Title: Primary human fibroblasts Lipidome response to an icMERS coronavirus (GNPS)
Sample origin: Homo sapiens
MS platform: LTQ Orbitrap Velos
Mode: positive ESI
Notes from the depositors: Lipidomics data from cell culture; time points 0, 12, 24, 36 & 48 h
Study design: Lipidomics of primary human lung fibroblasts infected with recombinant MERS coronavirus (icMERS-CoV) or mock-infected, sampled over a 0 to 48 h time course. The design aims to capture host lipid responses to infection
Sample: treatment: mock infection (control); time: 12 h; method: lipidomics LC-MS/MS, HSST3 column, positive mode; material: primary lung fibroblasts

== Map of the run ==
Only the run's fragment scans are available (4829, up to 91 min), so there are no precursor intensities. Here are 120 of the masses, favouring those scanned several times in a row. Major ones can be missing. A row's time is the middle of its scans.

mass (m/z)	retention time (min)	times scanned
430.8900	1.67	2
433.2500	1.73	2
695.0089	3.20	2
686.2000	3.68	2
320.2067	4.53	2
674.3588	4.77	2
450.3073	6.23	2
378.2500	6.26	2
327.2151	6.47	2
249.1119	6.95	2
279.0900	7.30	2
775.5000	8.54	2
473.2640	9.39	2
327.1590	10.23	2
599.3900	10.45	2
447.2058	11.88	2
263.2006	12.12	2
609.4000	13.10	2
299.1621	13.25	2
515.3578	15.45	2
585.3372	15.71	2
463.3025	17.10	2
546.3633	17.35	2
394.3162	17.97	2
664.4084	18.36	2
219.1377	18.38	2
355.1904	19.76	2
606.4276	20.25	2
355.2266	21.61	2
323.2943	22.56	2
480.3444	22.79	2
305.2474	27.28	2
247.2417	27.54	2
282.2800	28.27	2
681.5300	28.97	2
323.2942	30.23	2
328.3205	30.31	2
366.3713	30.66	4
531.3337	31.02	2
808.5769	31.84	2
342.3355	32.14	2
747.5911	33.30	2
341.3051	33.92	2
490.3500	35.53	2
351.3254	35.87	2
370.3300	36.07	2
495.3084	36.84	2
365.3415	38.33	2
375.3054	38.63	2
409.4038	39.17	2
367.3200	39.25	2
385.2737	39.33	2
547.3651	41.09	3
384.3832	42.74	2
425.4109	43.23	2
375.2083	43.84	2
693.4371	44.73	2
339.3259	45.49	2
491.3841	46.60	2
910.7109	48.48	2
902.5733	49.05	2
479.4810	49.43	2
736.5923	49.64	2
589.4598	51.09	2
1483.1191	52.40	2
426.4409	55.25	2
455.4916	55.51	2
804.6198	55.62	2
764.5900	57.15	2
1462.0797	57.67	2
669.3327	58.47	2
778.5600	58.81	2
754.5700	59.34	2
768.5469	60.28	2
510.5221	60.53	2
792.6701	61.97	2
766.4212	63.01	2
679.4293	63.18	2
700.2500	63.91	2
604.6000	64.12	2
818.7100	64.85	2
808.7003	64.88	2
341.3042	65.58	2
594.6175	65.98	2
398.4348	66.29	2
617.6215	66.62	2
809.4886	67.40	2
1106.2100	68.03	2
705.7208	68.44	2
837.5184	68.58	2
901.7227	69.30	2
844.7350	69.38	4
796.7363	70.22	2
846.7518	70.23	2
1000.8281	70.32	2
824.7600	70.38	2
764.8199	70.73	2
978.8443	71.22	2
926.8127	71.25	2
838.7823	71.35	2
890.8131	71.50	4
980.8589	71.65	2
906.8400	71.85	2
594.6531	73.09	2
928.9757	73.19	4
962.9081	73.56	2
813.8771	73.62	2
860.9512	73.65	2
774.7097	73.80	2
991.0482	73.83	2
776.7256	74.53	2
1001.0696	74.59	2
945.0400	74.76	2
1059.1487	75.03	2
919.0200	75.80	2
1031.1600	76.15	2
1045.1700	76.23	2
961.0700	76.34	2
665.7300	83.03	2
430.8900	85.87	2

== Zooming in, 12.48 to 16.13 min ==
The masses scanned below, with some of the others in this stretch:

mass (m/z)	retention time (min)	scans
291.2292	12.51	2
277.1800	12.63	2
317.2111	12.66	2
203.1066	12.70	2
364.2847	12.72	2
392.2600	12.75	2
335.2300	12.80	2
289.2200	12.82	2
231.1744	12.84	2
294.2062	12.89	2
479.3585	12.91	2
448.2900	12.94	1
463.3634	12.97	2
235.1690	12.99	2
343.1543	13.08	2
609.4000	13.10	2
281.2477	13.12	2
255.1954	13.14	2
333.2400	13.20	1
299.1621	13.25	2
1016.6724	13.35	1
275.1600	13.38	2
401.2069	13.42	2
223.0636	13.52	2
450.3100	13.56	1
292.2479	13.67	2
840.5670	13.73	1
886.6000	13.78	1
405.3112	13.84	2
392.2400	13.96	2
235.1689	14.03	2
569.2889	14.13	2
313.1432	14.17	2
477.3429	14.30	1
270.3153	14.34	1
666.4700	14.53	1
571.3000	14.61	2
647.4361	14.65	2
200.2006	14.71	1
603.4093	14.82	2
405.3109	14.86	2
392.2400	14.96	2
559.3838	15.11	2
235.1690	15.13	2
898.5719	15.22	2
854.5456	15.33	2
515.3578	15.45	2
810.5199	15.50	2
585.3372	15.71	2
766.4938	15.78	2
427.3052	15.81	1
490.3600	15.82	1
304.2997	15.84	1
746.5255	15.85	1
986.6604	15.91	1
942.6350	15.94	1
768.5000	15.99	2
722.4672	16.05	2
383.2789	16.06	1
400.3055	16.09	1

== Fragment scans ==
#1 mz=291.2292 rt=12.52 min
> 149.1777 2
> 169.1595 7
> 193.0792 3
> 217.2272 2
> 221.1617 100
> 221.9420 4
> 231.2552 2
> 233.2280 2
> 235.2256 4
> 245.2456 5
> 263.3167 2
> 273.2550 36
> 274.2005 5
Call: Ion formula C17H32NaO2+; adduct and structure open. This ion alone may not settle the call. Some main peaks are unassigned, so the spectrum may be mixed.

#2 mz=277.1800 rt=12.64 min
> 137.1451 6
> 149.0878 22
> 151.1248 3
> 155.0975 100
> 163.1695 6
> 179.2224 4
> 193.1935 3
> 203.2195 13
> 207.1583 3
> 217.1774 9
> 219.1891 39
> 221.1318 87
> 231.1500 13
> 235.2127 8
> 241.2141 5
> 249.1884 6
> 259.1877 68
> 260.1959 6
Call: Ion formula C17H25O3+; adduct and structure open. A better scan would help confirm this. Some main peaks are unassigned, so the spectrum may be mixed.

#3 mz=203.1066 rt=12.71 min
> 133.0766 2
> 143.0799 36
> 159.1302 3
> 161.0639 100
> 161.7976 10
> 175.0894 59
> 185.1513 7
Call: Ion formula C13H15O2+; adduct and structure open. A better scan would help confirm this. Some main peaks are unassigned, so the spectrum may be mixed.

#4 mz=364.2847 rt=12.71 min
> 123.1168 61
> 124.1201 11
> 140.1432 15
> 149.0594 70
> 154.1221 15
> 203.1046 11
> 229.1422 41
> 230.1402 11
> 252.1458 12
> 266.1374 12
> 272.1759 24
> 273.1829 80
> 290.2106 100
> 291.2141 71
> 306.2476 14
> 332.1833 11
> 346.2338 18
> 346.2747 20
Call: Mass differences fit H2O to 346.2747. Tentative composition C22H38NO3+. A better scan would help confirm this.

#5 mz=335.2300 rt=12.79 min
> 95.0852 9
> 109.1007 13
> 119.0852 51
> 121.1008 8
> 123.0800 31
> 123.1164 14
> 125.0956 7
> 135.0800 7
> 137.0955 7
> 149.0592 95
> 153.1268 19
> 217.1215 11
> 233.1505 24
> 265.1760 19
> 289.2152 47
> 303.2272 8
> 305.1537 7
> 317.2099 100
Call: Small ions: 123.1164 C9H15+, 121.1008 C9H13+, 119.0852 C9H11+, 109.1007 C8H13+, 95.0852 C7H11+.

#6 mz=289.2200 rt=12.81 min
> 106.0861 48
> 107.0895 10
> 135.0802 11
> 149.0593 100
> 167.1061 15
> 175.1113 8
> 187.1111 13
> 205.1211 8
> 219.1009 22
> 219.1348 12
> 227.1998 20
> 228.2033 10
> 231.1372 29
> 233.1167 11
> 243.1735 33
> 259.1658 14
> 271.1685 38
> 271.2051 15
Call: Small ions: 106.0861 C4H12NO2+.

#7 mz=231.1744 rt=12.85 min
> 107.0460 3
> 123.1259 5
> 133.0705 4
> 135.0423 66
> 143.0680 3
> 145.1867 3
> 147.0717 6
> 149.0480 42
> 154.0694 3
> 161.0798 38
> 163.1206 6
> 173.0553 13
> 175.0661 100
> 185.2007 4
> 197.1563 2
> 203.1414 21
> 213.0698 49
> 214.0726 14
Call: Ion formula C16H23O+; adduct and structure open. A better scan would help confirm this. Some main peaks are unassigned, so the spectrum may be mixed.

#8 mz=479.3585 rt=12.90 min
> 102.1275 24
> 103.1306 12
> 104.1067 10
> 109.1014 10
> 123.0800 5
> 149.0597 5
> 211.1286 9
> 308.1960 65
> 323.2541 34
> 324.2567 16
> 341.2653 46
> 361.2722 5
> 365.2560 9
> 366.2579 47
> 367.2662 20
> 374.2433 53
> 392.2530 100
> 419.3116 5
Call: Small ions: 109.1014 C8H13+, 104.1067 C5H14NO+, 102.1275 C6H16N+.

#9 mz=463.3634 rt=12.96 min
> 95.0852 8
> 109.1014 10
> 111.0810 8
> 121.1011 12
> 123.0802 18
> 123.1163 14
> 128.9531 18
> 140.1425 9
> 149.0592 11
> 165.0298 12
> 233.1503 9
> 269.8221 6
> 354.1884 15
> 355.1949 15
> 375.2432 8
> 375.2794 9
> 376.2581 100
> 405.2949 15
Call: Small ions: 140.1425 C9H18N+, 123.1163 C9H15+, 121.1011 C9H13+, 109.1014 C8H13+, 95.0852 C7H11+. Tentative formulas, best first: C26H47N4O3+ 0.08.

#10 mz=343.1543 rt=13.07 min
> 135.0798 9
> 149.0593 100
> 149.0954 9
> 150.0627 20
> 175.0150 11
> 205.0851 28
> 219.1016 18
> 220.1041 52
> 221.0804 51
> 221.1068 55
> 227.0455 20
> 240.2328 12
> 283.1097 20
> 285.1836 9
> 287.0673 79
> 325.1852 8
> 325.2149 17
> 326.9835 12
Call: Likely calcium adduct ion: CaC14H27N2O5+. Confidence 0.51.

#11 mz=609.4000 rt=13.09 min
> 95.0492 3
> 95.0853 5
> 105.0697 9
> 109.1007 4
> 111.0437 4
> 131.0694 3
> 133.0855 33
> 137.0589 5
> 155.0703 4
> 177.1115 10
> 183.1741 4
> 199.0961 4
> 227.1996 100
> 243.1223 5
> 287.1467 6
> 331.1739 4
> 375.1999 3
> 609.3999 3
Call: Small ions: 105.0697 C8H9+, 95.0853 C7H11+. Tentative formulas, best first: C34H57O9+ 0.16.

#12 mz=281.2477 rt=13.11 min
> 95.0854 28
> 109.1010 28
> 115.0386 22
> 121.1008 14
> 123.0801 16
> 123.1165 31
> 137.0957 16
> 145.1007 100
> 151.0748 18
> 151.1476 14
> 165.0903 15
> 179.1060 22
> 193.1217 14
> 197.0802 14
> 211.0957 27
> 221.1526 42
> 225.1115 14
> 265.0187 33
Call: Tentative composition C18H33O2+. Confidence 0.86.

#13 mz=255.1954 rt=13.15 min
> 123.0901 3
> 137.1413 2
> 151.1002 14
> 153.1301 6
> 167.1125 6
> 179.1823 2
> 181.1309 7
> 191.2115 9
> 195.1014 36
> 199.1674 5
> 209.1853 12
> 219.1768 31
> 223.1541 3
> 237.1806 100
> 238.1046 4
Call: C15H27O3+; most likely C15H26O3 as [M+H]+. No structure assigned. Some main peaks are unassigned, so the spectrum may be mixed.

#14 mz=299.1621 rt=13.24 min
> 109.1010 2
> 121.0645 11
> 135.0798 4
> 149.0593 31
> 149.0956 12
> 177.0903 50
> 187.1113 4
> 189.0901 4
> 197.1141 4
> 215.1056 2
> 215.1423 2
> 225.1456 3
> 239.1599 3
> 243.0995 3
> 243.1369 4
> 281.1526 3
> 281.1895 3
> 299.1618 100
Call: Tentative formulas, best first: C19H23O3+ 0.88. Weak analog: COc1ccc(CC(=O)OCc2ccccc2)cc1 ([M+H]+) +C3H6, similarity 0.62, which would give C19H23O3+.

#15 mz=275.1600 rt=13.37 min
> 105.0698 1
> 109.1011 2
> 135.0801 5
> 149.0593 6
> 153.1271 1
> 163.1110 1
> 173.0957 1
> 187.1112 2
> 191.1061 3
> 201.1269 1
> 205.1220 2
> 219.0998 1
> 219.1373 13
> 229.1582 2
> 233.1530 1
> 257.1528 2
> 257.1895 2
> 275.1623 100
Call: Small ions: 109.1011 C8H13+, 105.0698 C8H9+.

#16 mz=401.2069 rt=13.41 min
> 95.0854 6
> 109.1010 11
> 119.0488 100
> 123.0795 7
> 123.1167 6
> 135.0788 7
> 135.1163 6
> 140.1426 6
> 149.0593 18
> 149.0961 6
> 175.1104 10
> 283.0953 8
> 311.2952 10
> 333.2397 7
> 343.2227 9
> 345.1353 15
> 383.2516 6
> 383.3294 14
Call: Assigned product ions: 175.1104 C12H15O+, 149.0593 C9H9O2+, 119.0488 C8H7O+, 109.1010 C8H13+. Tentative composition C22H29N2O5+. Confidence 0.53.

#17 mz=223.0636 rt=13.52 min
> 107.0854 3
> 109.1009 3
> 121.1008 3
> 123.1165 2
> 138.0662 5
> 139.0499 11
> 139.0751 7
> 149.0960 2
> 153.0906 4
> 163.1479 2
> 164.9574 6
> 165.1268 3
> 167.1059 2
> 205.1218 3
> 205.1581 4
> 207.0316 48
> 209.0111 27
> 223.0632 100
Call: Small ions: 107.0854 C8H11+.

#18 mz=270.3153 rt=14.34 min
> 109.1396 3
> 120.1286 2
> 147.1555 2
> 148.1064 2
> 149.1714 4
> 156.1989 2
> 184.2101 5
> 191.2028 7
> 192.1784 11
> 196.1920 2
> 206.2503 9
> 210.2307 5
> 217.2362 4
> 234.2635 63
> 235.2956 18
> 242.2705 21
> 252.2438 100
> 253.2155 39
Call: Tentative composition C18H40N+. Some main peaks are unassigned, so the spectrum may be mixed.

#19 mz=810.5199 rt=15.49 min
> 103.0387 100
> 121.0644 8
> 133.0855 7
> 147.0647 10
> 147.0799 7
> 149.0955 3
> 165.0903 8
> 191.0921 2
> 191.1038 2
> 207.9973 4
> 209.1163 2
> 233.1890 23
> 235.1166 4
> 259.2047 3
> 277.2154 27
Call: C40H76NO15+; most likely C40H72O15 as [M+NH4]+. No structure assigned. Confidence 0.98. Class: Benzene and substituted derivatives.
Chance of each structure for C40H72O15 [M+NH4]+:
  CCCCCCCCc1ccc(OCCOCCOCCOCCOCCOCCOCCOCCOCCOCCOCCOCCOCC(=O)O)cc1 0.25
  CC(C)(C)CC(C)(C)c1ccc(OCCOCCOCCOCCOCCOCCOCCOCCOCCOCCOCCOCCOCC(=O)O)cc1 (in silico) 0.13
  not listed 0.62

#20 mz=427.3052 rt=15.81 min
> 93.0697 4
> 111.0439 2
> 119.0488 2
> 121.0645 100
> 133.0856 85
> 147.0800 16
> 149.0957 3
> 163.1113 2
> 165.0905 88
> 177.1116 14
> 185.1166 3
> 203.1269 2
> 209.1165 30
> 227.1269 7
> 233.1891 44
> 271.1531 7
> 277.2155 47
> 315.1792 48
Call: Tentatively CC(C)(C)CC(C)(C)c1ccc(OCCOCCOCCOCCOCCO)cc1 or a related isomer (C24H42O6, [M+H]+). Confidence 0.52. Class: Benzene and substituted derivatives.
Chance of each structure for C24H42O6 [M+H]+:
  CC(C)(C)CC(C)(C)c1ccc(OCCOCCOCCOCCOCCO)cc1 0.40
  CCCCCC(C)(C)c1ccc(OCCOCCOCCOCCOCCO)cc1 0.04
  not listed 0.56

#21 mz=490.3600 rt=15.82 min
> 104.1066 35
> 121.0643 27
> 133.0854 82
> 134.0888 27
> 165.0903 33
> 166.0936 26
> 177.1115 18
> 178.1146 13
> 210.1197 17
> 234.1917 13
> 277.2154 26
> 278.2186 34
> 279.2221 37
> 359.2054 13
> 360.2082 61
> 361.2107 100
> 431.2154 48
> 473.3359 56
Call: Mass differences fit NH3 to 473.3359. Small ions: 104.1066 C5H14NO+. Commonly read as 104.1066 (choline), though other structures fit.

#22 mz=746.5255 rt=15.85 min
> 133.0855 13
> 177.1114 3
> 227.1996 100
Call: Tentatively CCCCCCCCCCCC(=O)OCCOCCOCCOCCOCCOCCOCCOCCOCCOCCOCCOCCO or a related isomer (C36H72O14, [M+NH4]+). Confidence 0.51. Class: Fatty Acyls.
Chance of each structure for C36H72O14 [M+NH4]+:
  CCCCCCCCCCCC(=O)OCCOCCOCCOCCOCCOCCOCCOCCOCCOCCOCCOCCO 0.32
  not listed 0.68

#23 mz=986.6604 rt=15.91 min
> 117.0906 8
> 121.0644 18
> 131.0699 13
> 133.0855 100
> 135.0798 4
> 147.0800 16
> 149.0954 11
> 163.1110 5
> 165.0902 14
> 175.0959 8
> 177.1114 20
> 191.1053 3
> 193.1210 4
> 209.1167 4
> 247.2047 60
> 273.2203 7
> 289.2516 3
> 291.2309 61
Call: Fragments: 291.2309 C19H31O2+, 247.2047 C17H27O+, 177.1114 C8H17O4+, 133.0855 C6H13O3+. Tentatively CCCCCCCCCc1ccc(OCCOCCOCCOCCOCCOCCOCCOCCOCCOCCOCCOCCOCCOCCOCCOCCOCCO)cc1 or a related isomer (C49H92O18, [M+NH4]+). Confidence 0.51.
Chance of each structure for C49H92O18 [M+NH4]+:
  CCCCCCCCCc1ccc(OCCOCCOCCOCCOCCOCCOCCOCCOCCOCCOCCOCCOCCOCCOCCOCCOCCO)cc1 0.36
  not listed 0.64

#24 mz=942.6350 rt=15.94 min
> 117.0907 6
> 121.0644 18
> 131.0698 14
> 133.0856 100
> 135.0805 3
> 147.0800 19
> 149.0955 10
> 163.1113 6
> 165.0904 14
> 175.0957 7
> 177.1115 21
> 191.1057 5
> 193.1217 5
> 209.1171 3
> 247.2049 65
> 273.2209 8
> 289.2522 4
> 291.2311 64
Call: Fragment formulas: 247.2049 C17H27O+, 133.0856 C6H13O3+. Tentatively CCCCCCCCCc1ccc(OCCOCCOCCOCCOCCOCCOCCOCCOCCOCCOCCOCCOCCOCCOCCOCCO)cc1 or a related isomer (C47H88O17, [M+NH4]+). Confidence 0.51.
Chance of each structure for C47H88O17 [M+NH4]+:
  CCCCCCCCCc1ccc(OCCOCCOCCOCCOCCOCCOCCOCCOCCOCCOCCOCCOCCOCCOCCOCCO)cc1 0.19
  CCCCCC(C)(CC)c1ccc(OCCOCCOCCOCCOCCOCCOCCOCCOCCOCCOCCOCCOCCOCCOCCOCCO)cc1 0.05
  CCCCCCC(C)(C)c1ccc(OCCOCCOCCOCCOCCOCCOCCOCCOCCOCCOCCOCCOCCOCCOCCOCCO)cc1 0.04
  CCCC(C)(CC(C)C)c1ccc(OCCOCCOCCOCCOCCOCCOCCOCCOCCOCCOCCOCCOCCOCCOCCOCCO)cc1 0.03
  not listed 0.69

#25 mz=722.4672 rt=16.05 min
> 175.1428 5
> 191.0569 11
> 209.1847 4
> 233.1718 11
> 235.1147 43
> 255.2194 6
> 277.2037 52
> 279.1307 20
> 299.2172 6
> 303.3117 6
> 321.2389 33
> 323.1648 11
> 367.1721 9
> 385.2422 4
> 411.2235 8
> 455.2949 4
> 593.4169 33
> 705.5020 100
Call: Ion formula C36H68NO13+; adduct and structure open. A better scan would help confirm this. Some main peaks are unassigned, so the spectrum may be mixed.

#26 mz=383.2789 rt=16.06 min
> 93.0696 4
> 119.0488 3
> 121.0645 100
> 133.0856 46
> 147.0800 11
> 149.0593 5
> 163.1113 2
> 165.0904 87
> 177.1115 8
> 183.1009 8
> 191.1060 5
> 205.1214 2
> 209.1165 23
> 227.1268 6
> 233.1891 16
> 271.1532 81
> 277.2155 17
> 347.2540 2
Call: Fragment formulas: 165.0904 C10H13O2+, 121.0645 C8H9O+. Tentatively Triton X-45(n=4), CC(C)(C)CC(C)(C)c1ccc(OCCOCCOCCOCCO)cc1 or a related isomer (C22H38O5, [M+H]+). Confidence 0.53. Class: Benzene and substituted derivatives.
Chance of each structure for C22H38O5 [M+H]+:
  Triton X-45(n=4), CC(C)(C)CC(C)(C)c1ccc(OCCOCCOCCOCCO)cc1 0.44
  not listed 0.56

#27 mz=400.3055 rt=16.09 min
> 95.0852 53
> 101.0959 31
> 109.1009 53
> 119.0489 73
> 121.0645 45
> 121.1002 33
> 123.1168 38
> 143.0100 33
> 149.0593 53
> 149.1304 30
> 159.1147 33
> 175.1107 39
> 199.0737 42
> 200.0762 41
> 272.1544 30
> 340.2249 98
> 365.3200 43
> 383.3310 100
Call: Tentative composition C22H42NO5+. This ion alone may not settle the call. Confidence 0.88.

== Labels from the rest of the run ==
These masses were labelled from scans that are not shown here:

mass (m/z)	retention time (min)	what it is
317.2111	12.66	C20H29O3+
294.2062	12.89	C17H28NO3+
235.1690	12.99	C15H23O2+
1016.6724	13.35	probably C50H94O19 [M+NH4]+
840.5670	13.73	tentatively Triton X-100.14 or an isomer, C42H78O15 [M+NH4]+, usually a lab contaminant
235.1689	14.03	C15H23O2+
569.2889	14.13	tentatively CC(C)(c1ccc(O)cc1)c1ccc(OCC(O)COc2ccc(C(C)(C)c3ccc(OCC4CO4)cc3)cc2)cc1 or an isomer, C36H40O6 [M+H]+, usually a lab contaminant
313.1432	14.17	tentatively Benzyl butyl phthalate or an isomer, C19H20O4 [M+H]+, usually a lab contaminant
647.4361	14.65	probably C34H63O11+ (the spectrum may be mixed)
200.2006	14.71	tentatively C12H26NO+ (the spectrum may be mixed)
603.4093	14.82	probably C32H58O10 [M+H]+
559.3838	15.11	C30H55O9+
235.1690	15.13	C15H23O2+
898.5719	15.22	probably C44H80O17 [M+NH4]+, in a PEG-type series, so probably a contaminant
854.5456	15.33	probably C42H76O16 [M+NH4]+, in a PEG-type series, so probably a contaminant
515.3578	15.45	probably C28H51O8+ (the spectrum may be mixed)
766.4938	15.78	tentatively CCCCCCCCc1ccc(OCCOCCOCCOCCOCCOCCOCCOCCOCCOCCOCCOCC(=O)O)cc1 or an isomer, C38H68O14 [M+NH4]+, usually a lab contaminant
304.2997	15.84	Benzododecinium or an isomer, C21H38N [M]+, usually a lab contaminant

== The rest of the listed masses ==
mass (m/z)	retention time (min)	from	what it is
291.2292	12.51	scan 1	probably C17H32NaO2+ (the spectrum may be mixed)
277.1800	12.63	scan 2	probably C17H25O3+ (the spectrum may be mixed)
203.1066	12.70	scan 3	probably C13H15O2+ (the spectrum may be mixed)
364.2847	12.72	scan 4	tentatively C22H38NO3+
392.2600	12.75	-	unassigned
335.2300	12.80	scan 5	unassigned
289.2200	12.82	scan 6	unassigned
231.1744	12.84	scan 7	probably C16H23O+ (the spectrum may be mixed)
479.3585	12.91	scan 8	unassigned
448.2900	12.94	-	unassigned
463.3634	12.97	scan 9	unassigned
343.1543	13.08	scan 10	probably a calcium adduct ion
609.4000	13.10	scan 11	unassigned
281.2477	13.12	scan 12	tentatively C18H33O2+
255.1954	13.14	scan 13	probably C15H26O3 [M+H]+ (the spectrum may be mixed)
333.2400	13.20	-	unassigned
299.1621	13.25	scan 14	unassigned
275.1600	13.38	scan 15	unassigned
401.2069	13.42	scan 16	tentatively C22H29N2O5+
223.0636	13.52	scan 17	unassigned
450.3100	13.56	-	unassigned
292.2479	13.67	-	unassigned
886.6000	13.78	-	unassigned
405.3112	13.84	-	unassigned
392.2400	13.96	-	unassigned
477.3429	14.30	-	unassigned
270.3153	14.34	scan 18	tentatively C18H40N+ (the spectrum may be mixed)
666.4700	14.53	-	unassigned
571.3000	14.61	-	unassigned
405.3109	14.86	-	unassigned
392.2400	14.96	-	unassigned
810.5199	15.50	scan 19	probably C40H72O15 [M+NH4]+, in a PEG-type series, so probably a contaminant
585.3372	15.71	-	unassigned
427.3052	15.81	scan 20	tentatively CC(C)(C)CC(C)(C)c1ccc(OCCOCCOCCOCCOCCO)cc1 or an isomer, C24H42O6 [M+H]+, usually a lab contaminant
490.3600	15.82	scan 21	unassigned
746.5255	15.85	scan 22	tentatively CCCCCCCCCCCC(=O)OCCOCCOCCOCCOCCOCCOCCOCCOCCOCCOCCOCCO or an isomer, C36H72O14 [M+NH4]+, usually a lab contaminant
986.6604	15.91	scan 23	tentatively CCCCCCCCCc1ccc(OCCOCCOCCOCCOCCOCCOCCOCCOCCOCCOCCOCCOCCOCCOCCOCCOCCO)cc1 or an isomer, C49H92O18 [M+NH4]+, usually a lab contaminant
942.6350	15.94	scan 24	tentatively CCCCCCCCCc1ccc(OCCOCCOCCOCCOCCOCCOCCOCCOCCOCCOCCOCCOCCOCCOCCOCCO)cc1 or an isomer, C47H88O17 [M+NH4]+, usually a lab contaminant
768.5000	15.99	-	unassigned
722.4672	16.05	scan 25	probably C36H68NO13+ (the spectrum may be mixed), in a PEG-type series, so probably a contaminant
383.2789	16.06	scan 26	tentatively Triton X-45(n=4) or an isomer, C22H38O5 [M+H]+, usually a lab contaminant
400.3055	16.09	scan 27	tentatively C22H42NO5+